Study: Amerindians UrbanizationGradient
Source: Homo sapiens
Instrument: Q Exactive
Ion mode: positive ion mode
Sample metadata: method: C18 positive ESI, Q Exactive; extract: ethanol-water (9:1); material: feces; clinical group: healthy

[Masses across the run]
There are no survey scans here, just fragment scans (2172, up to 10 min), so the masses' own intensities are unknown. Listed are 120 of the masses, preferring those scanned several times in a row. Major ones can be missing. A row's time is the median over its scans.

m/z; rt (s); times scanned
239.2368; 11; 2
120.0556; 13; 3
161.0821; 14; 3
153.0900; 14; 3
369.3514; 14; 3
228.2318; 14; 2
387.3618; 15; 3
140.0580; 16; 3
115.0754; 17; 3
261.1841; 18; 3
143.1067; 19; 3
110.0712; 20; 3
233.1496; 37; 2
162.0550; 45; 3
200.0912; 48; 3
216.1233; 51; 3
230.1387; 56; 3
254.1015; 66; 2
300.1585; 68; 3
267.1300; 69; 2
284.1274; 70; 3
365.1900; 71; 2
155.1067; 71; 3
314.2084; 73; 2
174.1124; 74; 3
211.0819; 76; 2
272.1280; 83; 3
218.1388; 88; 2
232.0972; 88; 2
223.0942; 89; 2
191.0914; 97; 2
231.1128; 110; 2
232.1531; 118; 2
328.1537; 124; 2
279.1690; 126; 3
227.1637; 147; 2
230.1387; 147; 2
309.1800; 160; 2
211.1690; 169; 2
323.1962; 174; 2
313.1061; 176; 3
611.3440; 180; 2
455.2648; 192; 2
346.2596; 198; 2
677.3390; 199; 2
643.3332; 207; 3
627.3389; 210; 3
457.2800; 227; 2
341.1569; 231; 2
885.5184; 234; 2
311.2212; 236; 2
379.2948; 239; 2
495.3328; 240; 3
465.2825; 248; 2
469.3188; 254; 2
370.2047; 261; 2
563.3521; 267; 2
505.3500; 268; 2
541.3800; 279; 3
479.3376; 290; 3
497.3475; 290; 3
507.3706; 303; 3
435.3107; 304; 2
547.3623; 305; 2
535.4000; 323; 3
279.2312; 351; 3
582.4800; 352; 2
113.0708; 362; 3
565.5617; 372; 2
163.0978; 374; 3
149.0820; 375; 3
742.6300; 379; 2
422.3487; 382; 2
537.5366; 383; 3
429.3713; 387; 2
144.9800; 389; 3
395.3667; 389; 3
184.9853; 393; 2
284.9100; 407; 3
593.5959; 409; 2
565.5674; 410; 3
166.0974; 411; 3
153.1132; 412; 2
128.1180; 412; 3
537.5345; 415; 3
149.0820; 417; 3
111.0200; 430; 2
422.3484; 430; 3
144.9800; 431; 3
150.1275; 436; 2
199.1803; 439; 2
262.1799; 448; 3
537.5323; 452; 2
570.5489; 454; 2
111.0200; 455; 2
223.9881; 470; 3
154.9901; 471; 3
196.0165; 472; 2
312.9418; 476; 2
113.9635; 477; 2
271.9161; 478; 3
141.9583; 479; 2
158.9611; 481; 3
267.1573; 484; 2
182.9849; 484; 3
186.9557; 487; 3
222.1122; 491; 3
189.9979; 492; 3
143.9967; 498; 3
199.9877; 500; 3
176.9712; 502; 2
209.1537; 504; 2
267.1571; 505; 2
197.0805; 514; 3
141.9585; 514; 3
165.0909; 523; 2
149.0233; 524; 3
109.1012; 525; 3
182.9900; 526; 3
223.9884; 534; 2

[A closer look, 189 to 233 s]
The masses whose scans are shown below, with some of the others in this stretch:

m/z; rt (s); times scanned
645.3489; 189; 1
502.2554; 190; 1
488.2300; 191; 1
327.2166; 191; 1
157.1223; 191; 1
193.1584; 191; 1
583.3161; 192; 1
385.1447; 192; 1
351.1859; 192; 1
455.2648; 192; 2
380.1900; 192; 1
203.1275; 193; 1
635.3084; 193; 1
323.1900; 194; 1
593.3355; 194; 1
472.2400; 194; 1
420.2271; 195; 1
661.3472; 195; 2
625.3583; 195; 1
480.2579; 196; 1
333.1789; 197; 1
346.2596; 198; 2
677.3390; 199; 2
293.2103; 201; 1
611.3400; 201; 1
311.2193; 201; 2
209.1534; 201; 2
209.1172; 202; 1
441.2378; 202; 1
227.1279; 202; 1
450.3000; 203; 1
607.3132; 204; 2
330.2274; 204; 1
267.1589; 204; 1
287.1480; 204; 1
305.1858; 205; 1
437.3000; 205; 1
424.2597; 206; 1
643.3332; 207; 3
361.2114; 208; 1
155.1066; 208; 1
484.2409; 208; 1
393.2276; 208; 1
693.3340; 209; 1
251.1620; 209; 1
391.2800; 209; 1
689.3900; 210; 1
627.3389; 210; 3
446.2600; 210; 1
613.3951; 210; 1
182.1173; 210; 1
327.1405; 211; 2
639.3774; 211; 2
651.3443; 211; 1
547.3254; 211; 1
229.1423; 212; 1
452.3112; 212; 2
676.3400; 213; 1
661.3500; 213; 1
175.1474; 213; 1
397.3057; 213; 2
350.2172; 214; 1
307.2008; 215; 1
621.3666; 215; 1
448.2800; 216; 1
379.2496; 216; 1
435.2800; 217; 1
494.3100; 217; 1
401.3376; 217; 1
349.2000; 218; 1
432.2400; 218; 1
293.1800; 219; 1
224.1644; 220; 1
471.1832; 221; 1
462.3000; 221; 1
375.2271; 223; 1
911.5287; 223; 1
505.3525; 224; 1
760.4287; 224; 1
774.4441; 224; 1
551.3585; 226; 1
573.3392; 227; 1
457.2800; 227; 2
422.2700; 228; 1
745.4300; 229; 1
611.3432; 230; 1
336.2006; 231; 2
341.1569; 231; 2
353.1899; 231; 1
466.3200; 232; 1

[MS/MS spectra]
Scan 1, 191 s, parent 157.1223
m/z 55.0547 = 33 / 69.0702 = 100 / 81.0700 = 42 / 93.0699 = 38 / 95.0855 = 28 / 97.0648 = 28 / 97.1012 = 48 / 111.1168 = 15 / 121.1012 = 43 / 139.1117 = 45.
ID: Tentatively Delta-nonalactone, CCCCC1CCCC(=O)O1 or a related isomer (C9H16O2, [M+H]+). Class: Lactones.
Annotated peaks: 139.1117: C9H15O+ loss of H2O; 121.1012: C9H13+ loss of 2 H2O; 111.1168: C8H15+ loss of CH2O2; 97.1012: C7H13+ loss of C2H4O2; 97.0648: C6H9O+ loss of C3H8O; 95.0855: C7H11+ loss of C2H6O2; 93.0699: C7H9+; 81.0700: C6H9+ loss of C3H8O2; 69.0702: C5H9+ loss of C4H8O2; 55.0547: C4H7+
Ranked candidates for C9H16O2 [M+H]+: Delta-nonalactone, CCCCC1CCCC(=O)O1: 0.28; -Nonanolactone, CCCCCC1CCC(=O)O1: 0.14; 3-Methyl-4-octanolide, CCCCC1OC(=O)CC1C: 0.05; 4-Hydroxynonenal, CCCCCC(O)C=CC=O: 0.03; other: 0.50

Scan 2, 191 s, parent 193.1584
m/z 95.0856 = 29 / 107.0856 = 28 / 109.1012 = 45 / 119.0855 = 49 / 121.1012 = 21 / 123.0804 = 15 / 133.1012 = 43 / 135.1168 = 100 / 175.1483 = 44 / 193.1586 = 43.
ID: Level 3: related to the [M+H-2H2O]+ ion of 12-Hydroxy lauric acid, O=C(O)CCCCCCCCCCCO, with +C (+12.0000 Da). Ion formula C13H21O+. Treat the relationship as a lead only.
Annotated peaks: 193.1586: precursor; 175.1483: C13H19+ loss of H2O; 135.1168: C10H15+ loss of C3H6O; 133.1012: C10H13+ loss of C3H8O; 123.0804: C8H11O+ loss of C5H10; 121.1012: C9H13+ loss of C4H8O; 119.0855: C9H11+ loss of C4H10O; 109.1012: C8H13+ loss of C5H8O; 107.0856: C8H11+ loss of C5H10O; 95.0856: C7H11+ loss of C6H10O

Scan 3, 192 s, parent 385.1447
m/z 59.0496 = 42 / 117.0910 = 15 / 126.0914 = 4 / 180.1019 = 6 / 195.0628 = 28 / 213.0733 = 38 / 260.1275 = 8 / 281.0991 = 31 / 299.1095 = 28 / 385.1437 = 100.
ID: By mass alone: 126.0914 C7H12NO+, 117.0910 C6H13O2+, 59.0496 C3H7O+.

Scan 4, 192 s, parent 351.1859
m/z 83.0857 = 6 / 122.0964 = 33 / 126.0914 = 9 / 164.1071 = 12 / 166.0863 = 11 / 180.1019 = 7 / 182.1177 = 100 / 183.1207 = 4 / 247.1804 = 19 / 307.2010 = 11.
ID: By mass alone: 164.1071 C10H14NO+, 126.0914 C7H12NO+, 122.0964 C8H12N+, 83.0857 C6H11+.

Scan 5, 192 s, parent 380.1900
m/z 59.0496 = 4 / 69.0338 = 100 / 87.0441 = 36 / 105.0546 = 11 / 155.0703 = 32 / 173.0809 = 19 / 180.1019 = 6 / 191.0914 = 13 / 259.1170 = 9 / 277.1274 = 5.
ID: [M+NH4]+ of C16H26O9, probably CC(O)CC(=O)OC(C)CC(=O)OC(C)CC(=O)OC(C)CC(=O)O. Class: Carboxylic acids and derivatives.
Annotated peaks: 277.1274: C12H21O7+; 259.1170: C12H19O6+; 191.0914: C8H15O5+; 180.1019: C10H14NO2+; 173.0809: C8H13O4+; 155.0703: C8H11O3+; 105.0546: C4H9O3+; 87.0441: C4H7O2+; 69.0338: C4H5O+
Ranked candidates for C16H26O9 [M+NH4]+: CC(O)CC(=O)OC(C)CC(=O)OC(C)CC(=O)OC(C)CC(=O)O: 0.77; other: 0.23

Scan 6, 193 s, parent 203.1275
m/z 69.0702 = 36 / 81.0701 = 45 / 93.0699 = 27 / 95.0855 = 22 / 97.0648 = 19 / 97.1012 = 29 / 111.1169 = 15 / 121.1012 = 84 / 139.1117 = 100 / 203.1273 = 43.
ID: Level 2: Sebacic acid | C10H18O4 | [M+H]+ | C(CCCCC(=O)O)CCCC(=O)O Isomers are not excluded.
Annotated peaks: 203.1273: precursor; 139.1117: C9H15O+ loss of CH2O2 + H2O; 121.1012: C9H13+; 111.1169: C8H15+ loss of C2H4O4; 97.1012: C7H13+; 97.0648: C6H9O+; 95.0855: C7H11+; 93.0699: C7H9+; 81.0701: C6H9+; 69.0702: C5H9+

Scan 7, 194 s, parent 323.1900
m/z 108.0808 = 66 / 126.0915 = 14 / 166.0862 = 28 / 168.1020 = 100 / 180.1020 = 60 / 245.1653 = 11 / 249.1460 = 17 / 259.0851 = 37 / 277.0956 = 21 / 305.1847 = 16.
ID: By mass alone: 126.0915 C7H12NO+, 108.0808 C7H10N+.

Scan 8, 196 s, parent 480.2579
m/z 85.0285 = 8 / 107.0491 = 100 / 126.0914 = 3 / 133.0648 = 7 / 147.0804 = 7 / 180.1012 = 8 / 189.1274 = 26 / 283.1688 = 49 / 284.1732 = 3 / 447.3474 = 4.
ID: [M+NH4]+ of 2-[1,7-bis(4-hydroxyphenyl)heptan-3-yloxy]-6-(hydroxymethyl)oxane-3,4,5-triol (C25H34O8); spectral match. OCC1OC(OC(CCCCc2ccc(O)cc2)CCc2ccc(O)cc2)C(O)C(O)C1O Stereochemistry is not determined.
Annotated peaks: 283.1688: C19H23O2+; 189.1274: C13H17O+; 147.0804: C10H11O+; 133.0648: C9H9O+; 107.0491: C7H7O+; 85.0285: C4H5O2+

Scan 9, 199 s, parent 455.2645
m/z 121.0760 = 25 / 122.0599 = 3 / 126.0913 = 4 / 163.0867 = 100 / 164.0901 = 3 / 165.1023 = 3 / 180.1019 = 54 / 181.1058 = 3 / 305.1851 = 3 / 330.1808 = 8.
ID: Tentative composition C24H39O8+. This scan alone may not settle the call. Much of the strong signal is not assigned to this ion.

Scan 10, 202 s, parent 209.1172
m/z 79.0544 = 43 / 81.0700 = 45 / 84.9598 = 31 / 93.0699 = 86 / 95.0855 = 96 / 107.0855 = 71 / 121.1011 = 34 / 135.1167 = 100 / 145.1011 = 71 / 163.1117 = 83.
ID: The ion is C12H17O3+.
Annotated peaks: 163.1117: C11H15O+ loss of CH2O2; 145.1011: C11H13+ loss of CH2O2 + H2O; 135.1167: C10H15+ loss of C2H2O3; 121.1011: C9H13+ loss of C3H4O3; 107.0855: C8H11+; 95.0855: C7H11+; 93.0699: C7H9+; 81.0700: C6H9+; 79.0544: C6H7+

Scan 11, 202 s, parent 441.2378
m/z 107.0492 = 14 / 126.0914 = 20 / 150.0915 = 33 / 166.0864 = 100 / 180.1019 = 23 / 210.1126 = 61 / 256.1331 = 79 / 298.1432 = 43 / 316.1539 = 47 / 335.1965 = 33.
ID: Tentative composition C25H33N2O5+.
Annotated peaks: 335.1965: C18H27N2O4+; 316.1539: C18H22NO4+; 298.1432: C18H20NO3+; 256.1331: C16H18NO2+; 210.1126: C11H16NO3+; 180.1019: C10H14NO2+; 166.0864: C9H12NO2+; 150.0915: C9H12NO+; 126.0914: C7H12NO+; 107.0492: C7H7O+

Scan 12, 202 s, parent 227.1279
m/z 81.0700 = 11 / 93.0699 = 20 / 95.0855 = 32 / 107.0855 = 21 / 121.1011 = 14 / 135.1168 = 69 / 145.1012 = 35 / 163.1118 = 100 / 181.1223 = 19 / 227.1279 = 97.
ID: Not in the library, but it fragments like Dodecanedioic acid (O=C(O)CCCCCCCCCCC(=O)O) offset by -4.0313 = -H4. Likely C12H18O4, observed as [M+H]+. Most simply four fewer hydrogens (two more double bonds or rings), position undetermined. Treat the relationship as a lead only.
Annotated peaks: 227.1279: precursor; 181.1223: C11H17O2+ loss of CH2O2; 163.1118: C11H15O+ loss of CH2O2 + H2O; 145.1012: C11H13+; 135.1168: C10H15+ loss of C2H4O4; 121.1011: C9H13+; 107.0855: C8H11+; 95.0855: C7H11+; 93.0699: C7H9+; 81.0700: C6H9+

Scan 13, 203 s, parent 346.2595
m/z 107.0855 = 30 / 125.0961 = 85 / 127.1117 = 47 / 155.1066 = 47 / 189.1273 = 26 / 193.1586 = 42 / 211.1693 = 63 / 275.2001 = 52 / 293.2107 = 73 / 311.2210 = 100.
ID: Likely formula C18H32O5 ([M+NH4]+, ion C18H36NO5+).
Annotated peaks: 311.2210: C18H31O4+ loss of H2O + NH3; 293.2107: C18H29O3+ loss of 2 H2O + NH3; 275.2001: C18H27O2+; 211.1693: C13H23O2+; 189.1273: C13H17O+; 155.1066: C9H15O2+; 127.1117: C8H15O+; 125.0961: C8H13O+; 107.0855: C8H11+

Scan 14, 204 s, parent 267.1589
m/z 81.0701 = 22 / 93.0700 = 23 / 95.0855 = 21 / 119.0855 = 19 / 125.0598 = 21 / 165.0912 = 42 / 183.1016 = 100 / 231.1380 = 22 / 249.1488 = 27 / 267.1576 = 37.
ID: The ion is C15H23O4+.
Annotated peaks: 267.1576: precursor; 249.1488: C15H21O3+ loss of H2O; 231.1380: C15H19O2+ loss of 2 H2O; 183.1016: C10H15O3+ loss of C5H8O; 165.0912: C10H13O2+; 125.0598: C7H9O2+; 119.0855: C9H11+; 95.0855: C7H11+; 93.0700: C7H9+; 81.0701: C6H9+

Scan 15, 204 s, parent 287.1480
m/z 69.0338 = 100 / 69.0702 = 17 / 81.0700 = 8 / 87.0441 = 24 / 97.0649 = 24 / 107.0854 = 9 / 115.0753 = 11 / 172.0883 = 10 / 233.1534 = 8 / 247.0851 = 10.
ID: Tentative composition C14H23O6+.
Annotated peaks: 172.0883: C12H12O+•; 115.0753: C6H11O2+; 107.0854: C8H11+; 97.0649: C6H9O+; 87.0441: C4H7O2+; 81.0700: C6H9+; 69.0702: C5H9+; 69.0338: C4H5O+

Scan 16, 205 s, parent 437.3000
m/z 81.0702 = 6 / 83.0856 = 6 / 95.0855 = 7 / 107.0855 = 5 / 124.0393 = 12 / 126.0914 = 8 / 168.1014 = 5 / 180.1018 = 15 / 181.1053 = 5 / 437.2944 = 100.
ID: By mass alone: 126.0914 C7H12NO+, 124.0393 C6H6NO2+, 107.0855 C8H11+, 95.0855 C7H11+, 83.0856 C6H11+, 81.0702 C6H9+.

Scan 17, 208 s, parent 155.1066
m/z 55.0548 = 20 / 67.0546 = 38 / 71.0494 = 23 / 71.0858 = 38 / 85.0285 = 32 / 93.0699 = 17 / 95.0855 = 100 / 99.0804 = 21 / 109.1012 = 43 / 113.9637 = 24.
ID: The ion is C9H15O2+.
Annotated peaks: 109.1012: C8H13+ loss of CH2O2; 99.0804: C6H11O+ loss of C3H4O; 95.0855: C7H11+ loss of C2H4O2; 93.0699: C7H9+ loss of C2H6O2; 85.0285: C4H5O2+ loss of C5H10; 71.0858: C5H11+ loss of C4H4O2; 71.0494: C4H7O+ loss of C5H8O; 67.0546: C5H7+ loss of C4H8O2; 55.0548: C4H7+

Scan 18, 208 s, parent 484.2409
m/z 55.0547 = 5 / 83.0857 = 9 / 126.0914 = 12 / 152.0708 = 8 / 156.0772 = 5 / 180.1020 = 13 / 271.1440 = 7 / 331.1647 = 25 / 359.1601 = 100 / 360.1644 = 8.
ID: Likely formula C26H33N3O6 ([M+H]+, ion C26H34N3O6+). Class: Tetrapyrroles and derivatives.
Annotated peaks: 359.1601: C19H23N2O5+; 331.1647: C18H23N2O4+; 271.1440: C16H19N2O2+; 180.1020: C10H14NO2+; 156.0772: C6H10N3O2+; 152.0708: C8H10NO2+; 126.0914: C7H12NO+; 83.0857: C6H11+; 55.0547: C4H7+

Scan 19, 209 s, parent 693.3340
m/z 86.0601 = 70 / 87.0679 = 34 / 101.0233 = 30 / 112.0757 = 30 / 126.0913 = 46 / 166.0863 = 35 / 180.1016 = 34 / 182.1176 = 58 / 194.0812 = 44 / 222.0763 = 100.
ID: By mass alone: 126.0913 C7H12NO+, 112.0757 C6H10NO+, 101.0233 C4H5O3+, 86.0601 C4H8NO+.

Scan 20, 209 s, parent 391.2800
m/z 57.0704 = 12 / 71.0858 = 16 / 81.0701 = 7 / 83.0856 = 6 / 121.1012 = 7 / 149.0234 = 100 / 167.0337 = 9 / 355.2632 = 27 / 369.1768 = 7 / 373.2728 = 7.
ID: By mass alone: 121.1012 C9H13+, 83.0856 C6H11+, 81.0701 C6H9+, 71.0858 C5H11+, 57.0704 C4H9+.

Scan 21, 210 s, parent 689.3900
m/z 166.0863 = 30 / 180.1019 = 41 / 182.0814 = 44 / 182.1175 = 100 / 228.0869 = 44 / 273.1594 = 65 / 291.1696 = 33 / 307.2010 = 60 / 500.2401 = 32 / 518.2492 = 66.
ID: No annotation.

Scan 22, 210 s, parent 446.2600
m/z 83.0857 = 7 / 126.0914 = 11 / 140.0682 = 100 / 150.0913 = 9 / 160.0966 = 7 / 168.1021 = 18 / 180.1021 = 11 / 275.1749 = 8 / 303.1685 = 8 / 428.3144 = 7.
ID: By mass alone: 150.0913 C9H12NO+, 126.0914 C7H12NO+, 83.0857 C6H11+.

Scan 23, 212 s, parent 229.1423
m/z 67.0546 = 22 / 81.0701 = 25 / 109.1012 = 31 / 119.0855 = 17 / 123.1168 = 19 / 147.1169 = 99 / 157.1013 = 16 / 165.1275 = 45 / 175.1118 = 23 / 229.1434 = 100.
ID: C12H20O4, [M+H]+: FA 12:2;O2 or an isomer (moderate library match). Only the carbons, unsaturation and extra oxygens of the chain are known. Class: fatty acid.
Annotated peaks: 229.1434: precursor; 175.1118: C12H15O+ loss of 3 H2O; 165.1275: C11H17O+ loss of CH2O2 + H2O; 157.1013: C12H13+; 147.1169: C11H15+; 123.1168: C9H15+; 119.0855: C9H11+; 109.1012: C8H13+; 81.0701: C6H9+; 67.0546: C5H7+

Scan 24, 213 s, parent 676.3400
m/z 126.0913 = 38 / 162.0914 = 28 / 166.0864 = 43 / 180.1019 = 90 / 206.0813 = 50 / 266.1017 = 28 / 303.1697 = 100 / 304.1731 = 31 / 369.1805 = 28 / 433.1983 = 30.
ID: By mass alone: 126.0913 C7H12NO+.

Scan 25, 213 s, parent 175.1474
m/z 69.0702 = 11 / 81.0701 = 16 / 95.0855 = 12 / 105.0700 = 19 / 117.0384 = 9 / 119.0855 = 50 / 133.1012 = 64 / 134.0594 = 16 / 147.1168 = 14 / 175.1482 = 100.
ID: The ion is C13H19+.
Annotated peaks: 175.1482: precursor; 147.1168: C11H15+ loss of C2H4; 133.1012: C10H13+ loss of C3H6; 119.0855: C9H11+ loss of C4H8; 105.0700: C8H9+ loss of C5H10; 95.0855: C7H11+ loss of C6H8; 81.0701: C6H9+ loss of C7H10; 69.0702: C5H9+
Ranked candidates for C13H20O [M+H-H2O]+: 2,5,5-trimethyl-1,3,6,7-tetrahydronaphthalen-2-ol, CC1(O)CC=C2C(=CCCC2(C)C)C1: 0.12; CC1=CC2=CC(O)CC(C)(C)C2CC1 (in silico): 0.03; other: 0.85

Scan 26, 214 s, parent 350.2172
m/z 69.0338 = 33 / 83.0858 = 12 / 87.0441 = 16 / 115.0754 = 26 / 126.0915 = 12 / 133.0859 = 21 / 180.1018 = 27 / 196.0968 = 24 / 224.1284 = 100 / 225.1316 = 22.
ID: Tentative composition C16H32NO7+. This scan alone may not settle the call.
Annotated peaks: 180.1018: C10H14NO2+; 133.0859: C6H13O3+; 115.0754: C6H11O2+; 87.0441: C4H7O2+; 83.0858: C6H11+; 69.0338: C4H5O+

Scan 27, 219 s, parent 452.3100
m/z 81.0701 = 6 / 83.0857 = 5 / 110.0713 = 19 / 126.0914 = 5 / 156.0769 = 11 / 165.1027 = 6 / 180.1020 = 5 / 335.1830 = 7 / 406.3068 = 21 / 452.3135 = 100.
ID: Tentative composition C24H42N3O5+. This scan alone may not settle the call.
Annotated peaks: 452.3135: precursor; 406.3068: C23H40N3O3+ loss of CH2O2; 335.1830: C17H25N3O4+•; 180.1020: C10H14NO2+; 165.1027: C9H13N2O+; 156.0769: C6H10N3O2+; 126.0914: C7H12NO+; 110.0713: C5H8N3+; 83.0857: C6H11+; 81.0701: C6H9+

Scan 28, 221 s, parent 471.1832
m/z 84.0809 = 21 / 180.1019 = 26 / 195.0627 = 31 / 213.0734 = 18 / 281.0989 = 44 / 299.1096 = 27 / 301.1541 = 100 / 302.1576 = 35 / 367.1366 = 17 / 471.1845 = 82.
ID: By mass alone: 84.0809 C5H10N+. Often a marker: 84.0809 (lysine or pipecolate immonium); isomers are possible.

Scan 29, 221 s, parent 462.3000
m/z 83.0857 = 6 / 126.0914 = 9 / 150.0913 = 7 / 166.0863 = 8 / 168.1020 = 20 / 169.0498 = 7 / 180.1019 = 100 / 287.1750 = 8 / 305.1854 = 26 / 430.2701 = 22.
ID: By mass alone: 150.0913 C9H12NO+, 126.0914 C7H12NO+, 83.0857 C6H11+.

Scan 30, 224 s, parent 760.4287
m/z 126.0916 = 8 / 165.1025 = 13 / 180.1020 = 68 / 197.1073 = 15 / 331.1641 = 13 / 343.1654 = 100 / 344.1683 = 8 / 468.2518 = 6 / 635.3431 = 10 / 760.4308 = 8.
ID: By mass alone: 165.1025 C9H13N2O+, 126.0916 C7H12NO+.

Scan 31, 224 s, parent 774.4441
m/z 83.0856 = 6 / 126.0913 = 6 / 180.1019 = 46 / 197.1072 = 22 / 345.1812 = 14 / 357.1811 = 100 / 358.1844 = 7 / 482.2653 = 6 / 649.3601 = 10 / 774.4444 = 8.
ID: By mass alone: 126.0913 C7H12NO+, 83.0856 C6H11+.

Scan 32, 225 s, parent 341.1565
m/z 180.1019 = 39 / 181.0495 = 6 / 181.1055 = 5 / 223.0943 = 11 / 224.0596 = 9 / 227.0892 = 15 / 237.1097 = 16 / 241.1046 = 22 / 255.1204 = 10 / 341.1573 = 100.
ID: No annotation.

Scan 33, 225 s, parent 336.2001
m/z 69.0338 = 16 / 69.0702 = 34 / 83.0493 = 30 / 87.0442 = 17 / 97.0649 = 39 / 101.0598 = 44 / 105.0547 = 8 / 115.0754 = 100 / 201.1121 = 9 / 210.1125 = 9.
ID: Likely formula C15H26O7 ([M+NH4]+, ion C15H30NO7+). This scan alone may not settle the call.
Annotated peaks: 201.1121: C10H17O4+; 115.0754: C6H11O2+; 105.0547: C4H9O3+; 101.0598: C5H9O2+; 97.0649: C6H9O+; 87.0442: C4H7O2+; 83.0493: C5H7O+; 69.0702: C5H9+; 69.0338: C4H5O+

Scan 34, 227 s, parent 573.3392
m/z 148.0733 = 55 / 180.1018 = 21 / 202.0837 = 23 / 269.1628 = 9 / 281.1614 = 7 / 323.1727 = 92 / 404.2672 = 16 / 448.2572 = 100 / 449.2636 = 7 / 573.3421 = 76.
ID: The ion is C31H50NaO8+. This ion alone may not settle the call.

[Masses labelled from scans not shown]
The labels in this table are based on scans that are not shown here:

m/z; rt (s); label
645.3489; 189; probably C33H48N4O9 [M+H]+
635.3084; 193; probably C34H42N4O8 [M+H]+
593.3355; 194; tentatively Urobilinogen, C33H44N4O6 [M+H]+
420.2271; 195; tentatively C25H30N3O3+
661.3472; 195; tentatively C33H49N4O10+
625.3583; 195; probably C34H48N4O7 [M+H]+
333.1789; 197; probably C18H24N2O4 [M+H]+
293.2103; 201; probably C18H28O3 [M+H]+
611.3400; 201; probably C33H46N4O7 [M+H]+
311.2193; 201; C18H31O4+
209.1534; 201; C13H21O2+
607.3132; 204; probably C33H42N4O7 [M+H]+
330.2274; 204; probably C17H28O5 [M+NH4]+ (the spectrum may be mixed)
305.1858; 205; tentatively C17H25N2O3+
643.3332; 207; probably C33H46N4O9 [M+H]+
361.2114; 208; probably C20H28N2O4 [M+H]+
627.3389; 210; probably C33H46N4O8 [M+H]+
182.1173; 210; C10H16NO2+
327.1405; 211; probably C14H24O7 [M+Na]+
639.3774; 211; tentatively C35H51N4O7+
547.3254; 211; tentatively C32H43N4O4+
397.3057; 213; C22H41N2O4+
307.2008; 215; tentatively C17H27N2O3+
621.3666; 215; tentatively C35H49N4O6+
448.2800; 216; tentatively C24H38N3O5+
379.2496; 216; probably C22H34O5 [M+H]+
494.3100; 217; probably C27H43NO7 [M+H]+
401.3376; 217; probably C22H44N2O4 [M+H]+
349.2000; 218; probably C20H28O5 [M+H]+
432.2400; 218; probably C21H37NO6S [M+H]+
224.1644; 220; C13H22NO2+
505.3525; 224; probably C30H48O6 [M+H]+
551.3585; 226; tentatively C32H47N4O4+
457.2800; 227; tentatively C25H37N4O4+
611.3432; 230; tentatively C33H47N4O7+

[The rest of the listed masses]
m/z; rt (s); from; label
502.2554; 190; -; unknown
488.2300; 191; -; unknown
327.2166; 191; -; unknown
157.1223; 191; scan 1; tentatively Delta-nonalactone or an isomer, C9H16O2 [M+H]+
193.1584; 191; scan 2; C13H21O+
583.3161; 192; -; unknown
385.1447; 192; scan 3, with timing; probably [M+Na]+ of the molecule that gives 380.1900 (C16H26O9)
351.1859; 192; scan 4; unknown
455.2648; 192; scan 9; tentatively C24H39O8+ (the spectrum may be mixed)
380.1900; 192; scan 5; likely CC(O)CC(=O)OC(C)CC(=O)OC(C)CC(=O)OC(C)CC(=O)O, C16H26O9 [M+NH4]+
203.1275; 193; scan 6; putatively Sebacic acid, C10H18O4 [M+H]+
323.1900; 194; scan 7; unknown
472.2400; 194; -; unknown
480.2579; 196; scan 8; putatively 2-[1,7-bis(4-hydroxyphenyl)heptan-3-yloxy]-6-(hydroxymethyl)oxane-3,4,5-triol or an isomer, C25H34O8 [M+NH4]+
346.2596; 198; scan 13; probably C18H32O5 [M+NH4]+
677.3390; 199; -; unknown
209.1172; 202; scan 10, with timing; probably [M+H-H2O]+ of the molecule that gives 227.1279 (C12H18O4)
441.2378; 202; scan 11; tentatively C25H33N2O5+
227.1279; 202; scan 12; probably C12H18O4 [M+H]+
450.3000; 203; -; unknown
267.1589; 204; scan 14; C15H23O4+
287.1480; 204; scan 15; tentatively C14H23O6+
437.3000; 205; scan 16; unknown
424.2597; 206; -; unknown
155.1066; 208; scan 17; C9H15O2+
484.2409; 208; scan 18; probably C26H33N3O6 [M+H]+
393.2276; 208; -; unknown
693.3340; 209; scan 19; unknown
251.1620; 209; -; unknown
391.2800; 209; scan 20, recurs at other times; unknown (perhaps background, or a peak's tail)
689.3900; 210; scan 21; unknown
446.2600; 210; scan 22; unknown
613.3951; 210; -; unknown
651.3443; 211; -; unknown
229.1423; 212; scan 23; tentatively FA 12:2;O2 or an isomer, C12H20O4 [M+H]+
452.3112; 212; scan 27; tentatively C24H42N3O5+
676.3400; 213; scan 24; unknown
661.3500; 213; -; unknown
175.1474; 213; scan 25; C13H19+
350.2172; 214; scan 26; tentatively C16H32NO7+
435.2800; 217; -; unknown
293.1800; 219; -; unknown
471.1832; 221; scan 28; unknown
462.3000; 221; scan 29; unknown
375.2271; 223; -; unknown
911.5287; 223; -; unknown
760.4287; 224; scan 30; unknown
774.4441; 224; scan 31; unknown
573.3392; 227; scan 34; probably C31H50NaO8+
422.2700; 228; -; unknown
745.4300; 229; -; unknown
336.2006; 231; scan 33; probably C15H26O7 [M+NH4]+
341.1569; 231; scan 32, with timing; probably [M+Na]+ of the molecule that gives 336.2006 (C15H26O7)
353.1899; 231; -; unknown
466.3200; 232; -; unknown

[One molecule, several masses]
- At 192 s, 2 masses probably come from one molecule, likely CC(O)CC(=O)OC(C)CC(=O)OC(C)CC(=O)OC(C)CC(=O)O (C16H26O9): 380.1900 [M+NH4]+ and 385.1447 [M+Na]+.
- At 202 s, 2 masses probably come from one molecule, C12H18O4: 227.1279 [M+H]+ and 209.1172 [M+H-H2O]+.
- At 231 s, 2 masses probably come from one molecule, C15H26O7: 336.2006 [M+NH4]+ and 341.1569 [M+Na]+.